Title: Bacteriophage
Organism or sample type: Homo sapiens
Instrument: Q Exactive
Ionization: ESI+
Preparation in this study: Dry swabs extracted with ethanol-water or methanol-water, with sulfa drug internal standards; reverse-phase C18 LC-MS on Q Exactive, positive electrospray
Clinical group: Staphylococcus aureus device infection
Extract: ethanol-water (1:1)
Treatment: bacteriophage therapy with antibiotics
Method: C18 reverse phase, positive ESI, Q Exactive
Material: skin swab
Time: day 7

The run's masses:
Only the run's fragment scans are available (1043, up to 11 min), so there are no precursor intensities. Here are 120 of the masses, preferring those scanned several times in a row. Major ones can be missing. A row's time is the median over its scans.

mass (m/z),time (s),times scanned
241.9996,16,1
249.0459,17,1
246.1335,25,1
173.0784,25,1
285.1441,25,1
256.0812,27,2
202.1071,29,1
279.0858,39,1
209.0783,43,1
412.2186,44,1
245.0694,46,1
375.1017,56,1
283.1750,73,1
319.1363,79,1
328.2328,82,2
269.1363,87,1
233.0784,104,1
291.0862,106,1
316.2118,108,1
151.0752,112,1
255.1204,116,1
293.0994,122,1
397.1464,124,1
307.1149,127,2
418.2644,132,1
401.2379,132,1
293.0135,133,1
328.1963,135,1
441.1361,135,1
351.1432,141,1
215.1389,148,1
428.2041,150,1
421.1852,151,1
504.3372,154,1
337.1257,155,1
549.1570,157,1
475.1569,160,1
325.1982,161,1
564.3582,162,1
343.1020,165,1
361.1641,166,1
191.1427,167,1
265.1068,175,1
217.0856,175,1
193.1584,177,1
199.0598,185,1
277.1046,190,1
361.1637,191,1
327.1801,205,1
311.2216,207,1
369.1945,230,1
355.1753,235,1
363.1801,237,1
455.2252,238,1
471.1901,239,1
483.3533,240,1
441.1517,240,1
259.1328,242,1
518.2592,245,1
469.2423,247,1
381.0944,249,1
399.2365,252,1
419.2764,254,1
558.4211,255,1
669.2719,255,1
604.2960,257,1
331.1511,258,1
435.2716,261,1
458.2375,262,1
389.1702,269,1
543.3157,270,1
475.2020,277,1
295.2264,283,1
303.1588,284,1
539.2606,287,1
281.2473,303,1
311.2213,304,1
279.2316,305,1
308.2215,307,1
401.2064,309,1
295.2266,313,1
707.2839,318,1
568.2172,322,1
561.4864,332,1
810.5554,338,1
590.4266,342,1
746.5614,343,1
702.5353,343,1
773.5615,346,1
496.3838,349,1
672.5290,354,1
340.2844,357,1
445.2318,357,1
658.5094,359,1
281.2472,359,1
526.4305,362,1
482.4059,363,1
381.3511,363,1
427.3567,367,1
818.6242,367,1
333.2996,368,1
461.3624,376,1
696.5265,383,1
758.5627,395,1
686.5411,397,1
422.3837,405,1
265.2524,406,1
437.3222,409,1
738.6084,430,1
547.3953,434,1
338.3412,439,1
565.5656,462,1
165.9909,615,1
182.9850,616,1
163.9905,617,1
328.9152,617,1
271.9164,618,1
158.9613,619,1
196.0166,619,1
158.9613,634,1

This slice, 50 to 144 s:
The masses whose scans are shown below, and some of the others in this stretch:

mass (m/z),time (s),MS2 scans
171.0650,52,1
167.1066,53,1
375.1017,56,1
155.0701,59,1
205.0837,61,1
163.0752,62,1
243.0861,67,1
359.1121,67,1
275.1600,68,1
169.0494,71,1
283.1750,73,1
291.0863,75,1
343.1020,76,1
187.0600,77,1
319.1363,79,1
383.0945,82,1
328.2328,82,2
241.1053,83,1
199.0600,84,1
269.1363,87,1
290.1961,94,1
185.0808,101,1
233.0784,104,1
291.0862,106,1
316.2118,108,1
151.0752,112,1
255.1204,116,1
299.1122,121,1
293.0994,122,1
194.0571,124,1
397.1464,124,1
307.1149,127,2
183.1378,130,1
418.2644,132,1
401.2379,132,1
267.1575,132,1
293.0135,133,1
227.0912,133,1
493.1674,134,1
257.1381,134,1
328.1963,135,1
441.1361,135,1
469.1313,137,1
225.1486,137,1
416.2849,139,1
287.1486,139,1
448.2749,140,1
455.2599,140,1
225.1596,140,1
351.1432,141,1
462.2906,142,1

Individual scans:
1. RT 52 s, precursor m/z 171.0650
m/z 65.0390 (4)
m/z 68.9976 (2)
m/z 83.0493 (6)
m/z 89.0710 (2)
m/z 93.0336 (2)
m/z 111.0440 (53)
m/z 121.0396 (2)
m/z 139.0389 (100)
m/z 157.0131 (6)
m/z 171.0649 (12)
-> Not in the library, but it fragments like 2,6-Dimethoxy-4-methylphenol (COc1cc(C)cc(OC)c1O) offset by +1.9793 = +O -CH2. So [M+H]+ of C8H10O4.
Peaks: 171.0649 = C8H11O4+ (precursor); 139.0389 = C7H7O3+; 111.0440 = C6H7O2+; 93.0336 = C6H5O+; 83.0493 = C5H7O+; 65.0390 = C5H5+

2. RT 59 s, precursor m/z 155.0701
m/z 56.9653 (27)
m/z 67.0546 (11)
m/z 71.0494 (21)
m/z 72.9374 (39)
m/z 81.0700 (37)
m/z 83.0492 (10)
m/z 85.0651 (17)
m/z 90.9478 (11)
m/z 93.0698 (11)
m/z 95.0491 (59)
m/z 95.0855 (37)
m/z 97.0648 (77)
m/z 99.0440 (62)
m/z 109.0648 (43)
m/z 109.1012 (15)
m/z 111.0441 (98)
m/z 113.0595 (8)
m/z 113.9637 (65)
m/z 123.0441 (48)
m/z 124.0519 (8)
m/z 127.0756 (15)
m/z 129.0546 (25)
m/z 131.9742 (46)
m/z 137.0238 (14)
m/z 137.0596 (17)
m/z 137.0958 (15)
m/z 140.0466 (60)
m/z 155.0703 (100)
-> Composition C8H11O3+; not identified further.
Peaks: 155.0703 = C8H11O3+ (precursor); 140.0466 = C7H8O3+•; 137.0596 = C8H9O2+; 129.0546 = C6H9O3+; 127.0756 = C7H11O2+; 123.0441 = C7H7O2+; 113.0595 = C6H9O2+; 111.0441 = C6H7O2+; 109.0648 = C7H9O+; 99.0440 = C5H7O2+; 97.0648 = C6H9O+; 95.0491 = C6H7O+; 93.0698 = C7H9+; 85.0651 = C5H9O+; 83.0492 = C5H7O+; 81.0700 = C6H9+; 71.0494 = C4H7O+; 67.0546 = C5H7+

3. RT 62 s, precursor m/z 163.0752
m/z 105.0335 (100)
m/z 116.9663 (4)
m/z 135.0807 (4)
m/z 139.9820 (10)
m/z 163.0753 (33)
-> Composition C10H11O2+; not identified further.
Candidates for C10H10O2 [M+H]+, with the chance of each: Allyl benzoate, C=CCOC(=O)c1ccccc1 (0.40); Benzoylacetone, CC(=O)CC(=O)c1ccccc1 (0.17); something else (0.43)
Peaks: 163.0753 = C10H11O2+ (precursor); 105.0335 = C7H5O+

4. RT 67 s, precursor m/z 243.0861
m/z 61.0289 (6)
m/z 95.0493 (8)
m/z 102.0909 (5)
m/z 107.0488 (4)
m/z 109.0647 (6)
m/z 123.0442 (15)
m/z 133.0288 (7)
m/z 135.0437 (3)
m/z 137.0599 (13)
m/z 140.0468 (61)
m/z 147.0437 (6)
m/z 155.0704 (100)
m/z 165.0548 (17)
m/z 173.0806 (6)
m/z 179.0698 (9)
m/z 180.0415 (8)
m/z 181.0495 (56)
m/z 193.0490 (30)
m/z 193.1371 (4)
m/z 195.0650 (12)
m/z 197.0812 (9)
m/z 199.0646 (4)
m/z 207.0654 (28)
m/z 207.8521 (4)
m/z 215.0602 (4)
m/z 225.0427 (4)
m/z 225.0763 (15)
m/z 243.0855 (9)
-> Likely formula C11H14O6 ([M+H]+, ion C11H15O6+). Class: Organooxygen compounds.
Candidates for C11H14O6 [M+H]+, with the chance of each: 2,3-dihydroxy-1-(4-hydroxy-3,5-dimethoxyphenyl)propan-1-one, COc1cc(C(=O)C(O)CO)cc(OC)c1O (0.48); methyl 2-hydroxy-2-(4-hydroxy-3,5-dimethoxyphenyl)acetate, COC(=O)C(O)c1cc(OC)c(O)c(OC)c1 (0.04); something else (0.48)
Peaks: 243.0855 = C11H15O6+ (precursor); 225.0763 = C11H13O5+; 207.0654 = C11H11O4+; 197.0812 = C10H13O4+; 195.0650 = C10H11O4+; 193.0490 = C10H9O4+; 181.0495 = C9H9O4+; 179.0698 = C10H11O3+; 173.0806 = C8H13O4+; 165.0548 = C9H9O3+; 155.0704 = C8H11O3+; 147.0437 = C9H7O2+; 140.0468 = C7H8O3+•; 137.0599 = C8H9O2+; 133.0288 = C8H5O2+; 123.0442 = C7H7O2+; 109.0647 = C7H9O+; 107.0488 = C7H7O+; 95.0493 = C6H7O+; 61.0289 = C2H5O2+

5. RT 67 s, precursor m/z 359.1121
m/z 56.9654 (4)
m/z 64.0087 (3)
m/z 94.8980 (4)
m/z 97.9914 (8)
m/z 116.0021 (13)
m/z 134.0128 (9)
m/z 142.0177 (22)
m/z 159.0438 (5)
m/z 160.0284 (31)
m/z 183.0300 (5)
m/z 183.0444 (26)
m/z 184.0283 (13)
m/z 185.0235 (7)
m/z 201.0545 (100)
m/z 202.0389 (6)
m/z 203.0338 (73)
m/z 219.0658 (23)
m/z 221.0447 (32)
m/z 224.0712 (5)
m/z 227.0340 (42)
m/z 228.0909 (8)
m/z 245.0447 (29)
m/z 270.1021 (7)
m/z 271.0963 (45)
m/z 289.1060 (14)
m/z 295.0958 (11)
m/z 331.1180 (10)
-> Composition C19H19O7+; not identified further.
Peaks: 331.1180 = C18H19O6+; 295.0958 = C18H15O4+; 271.0963 = C16H15O4+; 245.0447 = C13H9O5+; 227.0340 = C13H7O4+; 221.0447 = C11H9O5+; 219.0658 = C12H11O4+; 203.0338 = C11H7O4+; 201.0545 = C12H9O3+; 183.0444 = C12H7O2+; 159.0438 = C10H7O2+

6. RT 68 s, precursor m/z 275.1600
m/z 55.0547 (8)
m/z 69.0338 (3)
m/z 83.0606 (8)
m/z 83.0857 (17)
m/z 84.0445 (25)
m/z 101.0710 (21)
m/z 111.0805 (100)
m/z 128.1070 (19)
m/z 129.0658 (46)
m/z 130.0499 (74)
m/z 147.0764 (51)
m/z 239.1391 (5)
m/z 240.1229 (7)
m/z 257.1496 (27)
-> Likely formula C12H22N2O5 ([M+H]+, ion C12H23N2O5+).
Peaks: 257.1496 = C12H21N2O4+; 240.1229 = C12H18NO4+; 239.1391 = C12H19N2O3+; 147.0764 = C5H11N2O3+; 130.0499 = C5H8NO3+; 129.0658 = C5H9N2O2+; 128.1070 = C7H14NO+; 111.0805 = C7H11O+; 101.0710 = C4H9N2O+; 84.0445 = C4H6NO+; 83.0857 = C6H11+; 83.0606 = C4H7N2+; 55.0547 = C4H7+

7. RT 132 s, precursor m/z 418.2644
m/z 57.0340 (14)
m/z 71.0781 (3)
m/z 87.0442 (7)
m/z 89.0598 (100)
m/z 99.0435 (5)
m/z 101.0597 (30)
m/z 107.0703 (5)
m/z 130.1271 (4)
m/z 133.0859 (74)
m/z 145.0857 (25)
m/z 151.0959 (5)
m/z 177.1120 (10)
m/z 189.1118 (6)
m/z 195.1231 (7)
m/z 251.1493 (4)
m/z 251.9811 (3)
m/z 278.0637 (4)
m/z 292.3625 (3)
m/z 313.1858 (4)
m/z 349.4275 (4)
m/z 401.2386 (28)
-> Likely formula C17H36O10 ([M+NH4]+, ion C17H40NO10+). Class: Glycerolipids.
Candidates for C17H36O10 [M+NH4]+, with the chance of each: OCCOCCOCCOCCOCCOCC(O)COCCOCCO (in silico) (0.08); OCCOCCOCCOCCOCC(O)COCCOCCOCCO (in silico) (0.07); something else (0.85)
Peaks: 401.2386 = C17H37O10+; 195.1231 = C8H19O5+; 189.1118 = C9H17O4+; 177.1120 = C8H17O4+; 151.0959 = C6H15O4+; 145.0857 = C7H13O3+; 133.0859 = C6H13O3+; 107.0703 = C4H11O3+; 101.0597 = C5H9O2+; 99.0435 = C5H7O2+; 89.0598 = C4H9O2+; 87.0442 = C4H7O2+; 57.0340 = C3H5O+

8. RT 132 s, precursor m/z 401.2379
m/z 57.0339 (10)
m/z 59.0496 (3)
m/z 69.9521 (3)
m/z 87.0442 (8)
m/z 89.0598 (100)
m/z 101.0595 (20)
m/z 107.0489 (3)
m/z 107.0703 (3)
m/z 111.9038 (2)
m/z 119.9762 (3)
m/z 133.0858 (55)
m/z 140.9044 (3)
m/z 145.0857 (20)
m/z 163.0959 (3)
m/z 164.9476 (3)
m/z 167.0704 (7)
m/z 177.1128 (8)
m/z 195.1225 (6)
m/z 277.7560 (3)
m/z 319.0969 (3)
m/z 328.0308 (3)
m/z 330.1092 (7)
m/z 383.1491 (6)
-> Appears at about the same time as scan 7, and together they fit one molecule, C17H36O10, as [M+NH4]+ there and [M+H]+ here. So this ion is probably C17H37O10+.
Candidates for C17H36O10 [M+H]+, with the chance of each: OCCOCCOCCOCCOCC(O)COCCOCCOCCO (in silico) (0.08); OCCOCCOCCOCCOCC(CO)OCCOCCOCCO (in silico) (0.03); something else (0.89)
Peaks: 195.1225 = C8H19O5+; 177.1128 = C8H17O4+; 167.0704 = C9H11O3+; 145.0857 = C7H13O3+; 133.0858 = C6H13O3+; 101.0595 = C5H9O2+; 89.0598 = C4H9O2+; 87.0442 = C4H7O2+; 57.0339 = C3H5O+

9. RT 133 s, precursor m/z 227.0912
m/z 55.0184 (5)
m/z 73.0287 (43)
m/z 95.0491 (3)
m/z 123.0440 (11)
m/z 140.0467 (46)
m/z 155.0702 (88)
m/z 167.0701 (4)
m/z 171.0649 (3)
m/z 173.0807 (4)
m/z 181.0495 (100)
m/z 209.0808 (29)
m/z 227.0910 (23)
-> Likely COc1cc(C(=O)CCO)cc(OC)c1O (C11H14O5, [M+H]+). Class: Organooxygen compounds.
Candidates for C11H14O5 [M+H]+, with the chance of each: COc1cc(C(=O)CCO)cc(OC)c1O (0.73); something else (0.27)
Peaks: 227.0910 = C11H15O5+ (precursor); 209.0808 = C11H13O4+; 181.0495 = C9H9O4+; 173.0807 = C8H13O4+; 167.0701 = C9H11O3+; 155.0702 = C8H11O3+ (*c1cc(OC)c(O)c(OC)c1); 140.0467 = C7H8O3+•; 123.0440 = C7H7O2+; 73.0287 = C3H5O2+; 55.0184 = C3H3O+

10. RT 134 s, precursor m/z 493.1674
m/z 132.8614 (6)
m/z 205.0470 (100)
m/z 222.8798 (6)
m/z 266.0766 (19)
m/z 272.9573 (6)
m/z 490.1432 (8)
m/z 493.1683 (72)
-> Likely formula C22H30O11 ([M+Na]+, ion C22H30NaO11+). This scan alone may not settle the call.
Candidates for C22H30O11 [M+Na]+, with the chance of each: COc1cc(C(O)C(CO)Oc2c(OC)cc(C(O)C(O)CO)cc2OC)cc(OC)c1O (in silico) (0.16); something else (0.84)
Peaks: 493.1683 = C22H30NaO11+ (precursor); 266.0766 = C11H15NaO6+•; 205.0470 = C9H10NaO4+

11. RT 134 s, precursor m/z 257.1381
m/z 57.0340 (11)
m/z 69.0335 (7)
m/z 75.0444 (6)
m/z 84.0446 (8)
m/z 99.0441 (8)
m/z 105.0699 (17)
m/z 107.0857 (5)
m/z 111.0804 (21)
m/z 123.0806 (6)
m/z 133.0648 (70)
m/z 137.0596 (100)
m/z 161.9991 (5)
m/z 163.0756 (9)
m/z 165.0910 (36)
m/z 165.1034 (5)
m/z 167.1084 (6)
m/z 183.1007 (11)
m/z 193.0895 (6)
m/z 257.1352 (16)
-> Tentatively 2-[4-(3-Hydroxypropyl)-2-methoxyphenoxy]-1,3-propanediol, COc1cc(CCCO)ccc1OC(CO)CO (C13H20O5, [M+H]+).
Candidates for C13H20O5 [M+H]+, with the chance of each: 2-[4-(3-Hydroxypropyl)-2-methoxyphenoxy]-1,3-propanediol, COc1cc(CCCO)ccc1OC(CO)CO (0.62); something else (0.38)
Peaks: 183.1007 = C10H15O3+; 165.0910 = C10H13O2+; 163.0756 = C10H11O2+; 137.0596 = C8H9O2+; 133.0648 = C9H9O+; 123.0806 = C8H11O+; 111.0804 = C7H11O+; 107.0857 = C8H11+; 105.0699 = C8H9+; 99.0441 = C5H7O2+; 75.0444 = C3H7O2+; 69.0335 = C4H5O+; 57.0340 = C3H5O+

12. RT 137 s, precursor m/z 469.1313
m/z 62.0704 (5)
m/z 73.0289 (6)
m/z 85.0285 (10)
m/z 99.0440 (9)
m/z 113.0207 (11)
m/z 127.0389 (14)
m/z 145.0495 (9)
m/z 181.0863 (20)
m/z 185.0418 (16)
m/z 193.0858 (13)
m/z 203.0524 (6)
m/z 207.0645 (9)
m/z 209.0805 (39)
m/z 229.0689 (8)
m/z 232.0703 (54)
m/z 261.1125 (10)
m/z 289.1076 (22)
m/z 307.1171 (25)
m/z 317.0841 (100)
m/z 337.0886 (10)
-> Candidate ion formulas, none certain: C19H26NaO12+ 0.60. If right, neutral C19H26O12, [M+Na]+. Assuming C19H26NaO12+: fragment formulas: 337.0886 C14H18NaO8+, 317.0841 C11H18NaO9+, 307.1171 C16H19O6+, 289.1076 C16H17O5+, 261.1125 C15H17O4+, 229.0689 C8H14NaO6+, 209.0805 C11H13O4+, 207.0645 C11H11O4+, 203.0524 C6H12NaO6+, 193.0858 C11H13O3+, 185.0418 C6H10NaO5+, 181.0863 C10H13O3+, 145.0495 C6H9O4+, 127.0389 C6H7O3+, 113.0207 C3H6NaO3+, 99.0440 C5H7O2+, 85.0285 C4H5O2+, 73.0289 C3H5O2+.

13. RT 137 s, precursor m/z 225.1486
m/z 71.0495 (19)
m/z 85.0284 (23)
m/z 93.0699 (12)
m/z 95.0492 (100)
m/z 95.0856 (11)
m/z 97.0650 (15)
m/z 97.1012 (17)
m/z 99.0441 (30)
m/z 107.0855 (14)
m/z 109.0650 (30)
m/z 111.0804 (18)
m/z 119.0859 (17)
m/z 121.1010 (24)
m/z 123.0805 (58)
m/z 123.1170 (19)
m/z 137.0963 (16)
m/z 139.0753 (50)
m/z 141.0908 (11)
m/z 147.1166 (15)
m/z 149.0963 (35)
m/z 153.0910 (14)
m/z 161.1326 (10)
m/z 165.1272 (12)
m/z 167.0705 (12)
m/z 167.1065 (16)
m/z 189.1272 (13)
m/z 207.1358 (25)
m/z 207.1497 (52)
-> Likely formula C13H20O3 ([M+H]+, ion C13H21O3+).
Peaks: 189.1272 = C13H17O+; 167.1065 = C10H15O2+; 167.0705 = C9H11O3+; 165.1272 = C11H17O+; 161.1326 = C12H17+; 153.0910 = C9H13O2+; 149.0963 = C10H13O+; 147.1166 = C11H15+; 141.0908 = C8H13O2+; 139.0753 = C8H11O2+; 137.0963 = C9H13O+; 123.1170 = C9H15+; 123.0805 = C8H11O+; 121.1010 = C9H13+; 119.0859 = C9H11+; 111.0804 = C7H11O+; 109.0650 = C7H9O+; 107.0855 = C8H11+; 99.0441 = C5H7O2+; 97.1012 = C7H13+; 97.0650 = C6H9O+; 95.0856 = C7H11+; 95.0492 = C6H7O+; 93.0699 = C7H9+; 85.0284 = C4H5O2+; 71.0495 = C4H7O+

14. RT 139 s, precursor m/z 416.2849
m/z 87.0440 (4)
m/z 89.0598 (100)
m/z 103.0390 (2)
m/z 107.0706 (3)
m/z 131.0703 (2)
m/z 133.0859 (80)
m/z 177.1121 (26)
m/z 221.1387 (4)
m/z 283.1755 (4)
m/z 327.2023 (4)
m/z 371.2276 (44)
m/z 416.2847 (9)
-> Likely formula C18H38O9 ([M+NH4]+, ion C18H42NO9+). Class: Organooxygen compounds.
Candidates for C18H38O9 [M+NH4]+, with the chance of each: 3,6,9,12,15,18,21,24-octaoxahexacosan-1-ol, CCOCCOCCOCCOCCOCCOCCOCCOCCO (0.41); something else (0.59)
Peaks: 416.2847 = C18H42NO9+ (precursor); 371.2276 = C16H35O9+; 327.2023 = C14H31O8+; 283.1755 = C12H27O7+; 221.1387 = C10H21O5+; 177.1121 = C8H17O4+; 133.0859 = C6H13O3+; 89.0598 = C4H9O2+

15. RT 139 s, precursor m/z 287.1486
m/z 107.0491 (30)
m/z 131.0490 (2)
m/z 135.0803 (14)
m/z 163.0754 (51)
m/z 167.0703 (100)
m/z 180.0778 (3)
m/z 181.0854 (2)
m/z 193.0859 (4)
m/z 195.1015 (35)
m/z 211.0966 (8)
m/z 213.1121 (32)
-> Tentatively COc1cc(CCCO)cc(OC)c1OC(CO)CO (C14H22O6, [M+H]+). Class: Benzene and substituted derivatives.
Candidates for C14H22O6 [M+H]+, with the chance of each: COc1cc(CCCO)cc(OC)c1OC(CO)CO (0.68); something else (0.32)
Peaks: 213.1121 = C11H17O4+; 211.0966 = C11H15O4+; 195.1015 = C11H15O3+; 167.0703 = C9H11O3+; 135.0803 = C9H11O+; 107.0491 = C7H7O+

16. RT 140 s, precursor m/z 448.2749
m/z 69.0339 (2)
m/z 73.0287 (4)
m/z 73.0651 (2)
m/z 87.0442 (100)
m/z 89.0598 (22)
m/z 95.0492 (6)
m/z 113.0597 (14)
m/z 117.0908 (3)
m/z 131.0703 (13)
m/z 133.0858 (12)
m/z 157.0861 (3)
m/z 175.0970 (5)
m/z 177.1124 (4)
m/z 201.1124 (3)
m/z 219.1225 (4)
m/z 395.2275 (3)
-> Ion formula probably C18H42NO11+.
Peaks: 175.0970 = C8H15O4+; 133.0858 = C6H13O3+; 131.0703 = C6H11O3+; 113.0597 = C6H9O2+; 95.0492 = C6H7O+; 89.0598 = C4H9O2+; 87.0442 = C4H7O2+

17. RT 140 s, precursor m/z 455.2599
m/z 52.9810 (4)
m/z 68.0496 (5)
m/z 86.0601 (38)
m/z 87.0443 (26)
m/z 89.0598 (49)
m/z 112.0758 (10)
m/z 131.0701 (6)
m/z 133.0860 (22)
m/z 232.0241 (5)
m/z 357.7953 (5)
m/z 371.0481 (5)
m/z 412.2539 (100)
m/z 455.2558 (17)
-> Mass differences fit HNCO to 412.2539. Fragments with one fitting formula: 133.0860 C6H13O3+, 131.0701 C6H11O3+, 112.0758 C6H10NO+, 89.0598 C4H9O2+, 87.0443 C4H7O2+, 86.0601 C4H8NO+, 68.0496 C4H6N+. Candidate ion formulas, none certain: C19H39N2O10+ 0.35.

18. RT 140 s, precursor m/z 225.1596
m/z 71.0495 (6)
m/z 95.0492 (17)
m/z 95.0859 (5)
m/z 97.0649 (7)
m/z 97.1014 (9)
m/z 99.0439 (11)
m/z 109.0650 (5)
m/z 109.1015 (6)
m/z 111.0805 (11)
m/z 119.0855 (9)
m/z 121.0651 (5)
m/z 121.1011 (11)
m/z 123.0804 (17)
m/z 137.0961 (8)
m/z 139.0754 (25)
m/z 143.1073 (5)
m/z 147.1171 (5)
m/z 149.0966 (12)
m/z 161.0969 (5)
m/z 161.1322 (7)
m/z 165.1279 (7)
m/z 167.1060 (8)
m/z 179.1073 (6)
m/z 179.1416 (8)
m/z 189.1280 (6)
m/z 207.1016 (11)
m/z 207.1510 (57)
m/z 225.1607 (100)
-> Likely formula C12H20N2O2 ([M+H]+, ion C12H21N2O2+).
Peaks: 225.1607 = C12H21N2O2+ (precursor); 179.1073 = C11H15O2+; 167.1060 = C10H15O2+; 165.1279 = C11H17O+; 161.0969 = C11H13O+; 149.0966 = C10H13O+; 147.1171 = C11H15+; 143.1073 = C8H15O2+; 139.0754 = C8H11O2+; 137.0961 = C9H13O+; 123.0804 = C8H11O+; 121.1011 = C9H13+; 121.0651 = C8H9O+; 119.0855 = C9H11+; 111.0805 = C7H11O+; 109.1015 = C8H13+; 109.0650 = C7H9O+; 99.0439 = C5H7O2+; 97.1014 = C7H13+; 97.0649 = C6H9O+; 95.0859 = C7H11+; 95.0492 = C6H7O+; 71.0495 = C4H7O+

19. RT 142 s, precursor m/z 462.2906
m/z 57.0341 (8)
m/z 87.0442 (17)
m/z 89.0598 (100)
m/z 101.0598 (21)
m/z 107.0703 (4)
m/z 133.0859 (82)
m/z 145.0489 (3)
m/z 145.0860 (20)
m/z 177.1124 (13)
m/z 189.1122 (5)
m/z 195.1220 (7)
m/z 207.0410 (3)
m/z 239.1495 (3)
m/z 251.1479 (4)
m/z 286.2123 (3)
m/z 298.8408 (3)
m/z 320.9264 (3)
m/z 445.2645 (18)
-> Likely formula C19H40O11 ([M+NH4]+, ion C19H44NO11+). Class: Glycerolipids.
Candidates for C19H40O11 [M+NH4]+, with the chance of each: OCCOCCOCCOCCOCC(O)COCCOCCOCCOCCO (in silico) (0.06); OCCOCCOCCOCCOCCOCC(O)COCCOCCOCCO (in silico) (0.05); something else (0.89)
Peaks: 445.2645 = C19H41O11+; 195.1220 = C8H19O5+; 189.1122 = C9H17O4+; 177.1124 = C8H17O4+; 145.0860 = C7H13O3+; 133.0859 = C6H13O3+; 107.0703 = C4H11O3+; 101.0598 = C5H9O2+; 89.0598 = C4H9O2+; 87.0442 = C4H7O2+; 57.0341 = C3H5O+

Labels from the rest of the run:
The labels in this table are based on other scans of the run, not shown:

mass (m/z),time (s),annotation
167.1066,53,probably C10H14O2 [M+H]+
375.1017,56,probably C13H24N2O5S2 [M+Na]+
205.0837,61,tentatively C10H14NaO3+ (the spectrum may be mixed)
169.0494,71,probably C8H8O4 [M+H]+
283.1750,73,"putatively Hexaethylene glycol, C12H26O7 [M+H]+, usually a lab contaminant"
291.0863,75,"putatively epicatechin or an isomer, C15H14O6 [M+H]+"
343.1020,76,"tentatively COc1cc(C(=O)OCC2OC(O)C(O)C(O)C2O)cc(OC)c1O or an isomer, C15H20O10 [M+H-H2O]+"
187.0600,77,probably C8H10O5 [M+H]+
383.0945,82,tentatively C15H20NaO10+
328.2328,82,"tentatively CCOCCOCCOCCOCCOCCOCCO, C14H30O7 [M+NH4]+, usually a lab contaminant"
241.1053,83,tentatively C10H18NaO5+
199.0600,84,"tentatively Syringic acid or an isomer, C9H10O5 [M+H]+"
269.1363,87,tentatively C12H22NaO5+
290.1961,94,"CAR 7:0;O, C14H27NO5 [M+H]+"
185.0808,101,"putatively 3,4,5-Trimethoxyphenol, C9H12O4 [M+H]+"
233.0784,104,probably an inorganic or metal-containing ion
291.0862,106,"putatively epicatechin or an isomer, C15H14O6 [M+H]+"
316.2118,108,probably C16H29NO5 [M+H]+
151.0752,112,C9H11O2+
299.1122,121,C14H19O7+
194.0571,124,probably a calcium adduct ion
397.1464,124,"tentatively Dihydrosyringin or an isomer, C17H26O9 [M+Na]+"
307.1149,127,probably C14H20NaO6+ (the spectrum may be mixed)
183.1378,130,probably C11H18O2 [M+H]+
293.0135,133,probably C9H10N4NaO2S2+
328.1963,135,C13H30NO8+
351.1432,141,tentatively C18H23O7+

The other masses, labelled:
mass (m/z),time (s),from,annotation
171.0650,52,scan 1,probably C8H10O4 [M+H]+
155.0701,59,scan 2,C8H11O3+
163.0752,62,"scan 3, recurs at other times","C10H11O2+ (perhaps background, or a peak's tail)"
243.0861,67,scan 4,probably C11H14O6 [M+H]+
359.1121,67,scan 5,C19H19O7+
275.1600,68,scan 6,probably C12H22N2O5 [M+H]+
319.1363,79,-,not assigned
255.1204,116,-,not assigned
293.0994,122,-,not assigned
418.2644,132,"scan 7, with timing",probably [M+NH4]+ of the molecule that gives 401.2379 (C17H36O10)
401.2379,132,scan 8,probably C17H36O10 [M+H]+
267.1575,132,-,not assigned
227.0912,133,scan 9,"likely COc1cc(C(=O)CCO)cc(OC)c1O, C11H14O5 [M+H]+"
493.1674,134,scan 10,probably C22H30O11 [M+Na]+
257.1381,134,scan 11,"tentatively 2-[4-(3-Hydroxypropyl)-2-methoxyphenoxy]-1,3-propanediol, C13H20O5 [M+H]+"
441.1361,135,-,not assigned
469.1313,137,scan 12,not assigned
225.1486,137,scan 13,probably C13H20O3 [M+H]+
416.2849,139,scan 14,"probably C18H38O9 [M+NH4]+, in a PEG-type series, so probably a contaminant"
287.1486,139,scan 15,"tentatively COc1cc(CCCO)cc(OC)c1OC(CO)CO, C14H22O6 [M+H]+"
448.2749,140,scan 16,"tentatively C18H42NO11+, in a PEG-type series, so probably a contaminant"
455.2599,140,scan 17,not assigned
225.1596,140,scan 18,probably C12H20N2O2 [M+H]+
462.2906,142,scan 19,probably C19H40O11 [M+NH4]+

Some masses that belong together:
- At 132 s, 2 masses probably come from one molecule, C17H36O10: 401.2379 [M+H]+ and 418.2644 [M+NH4]+.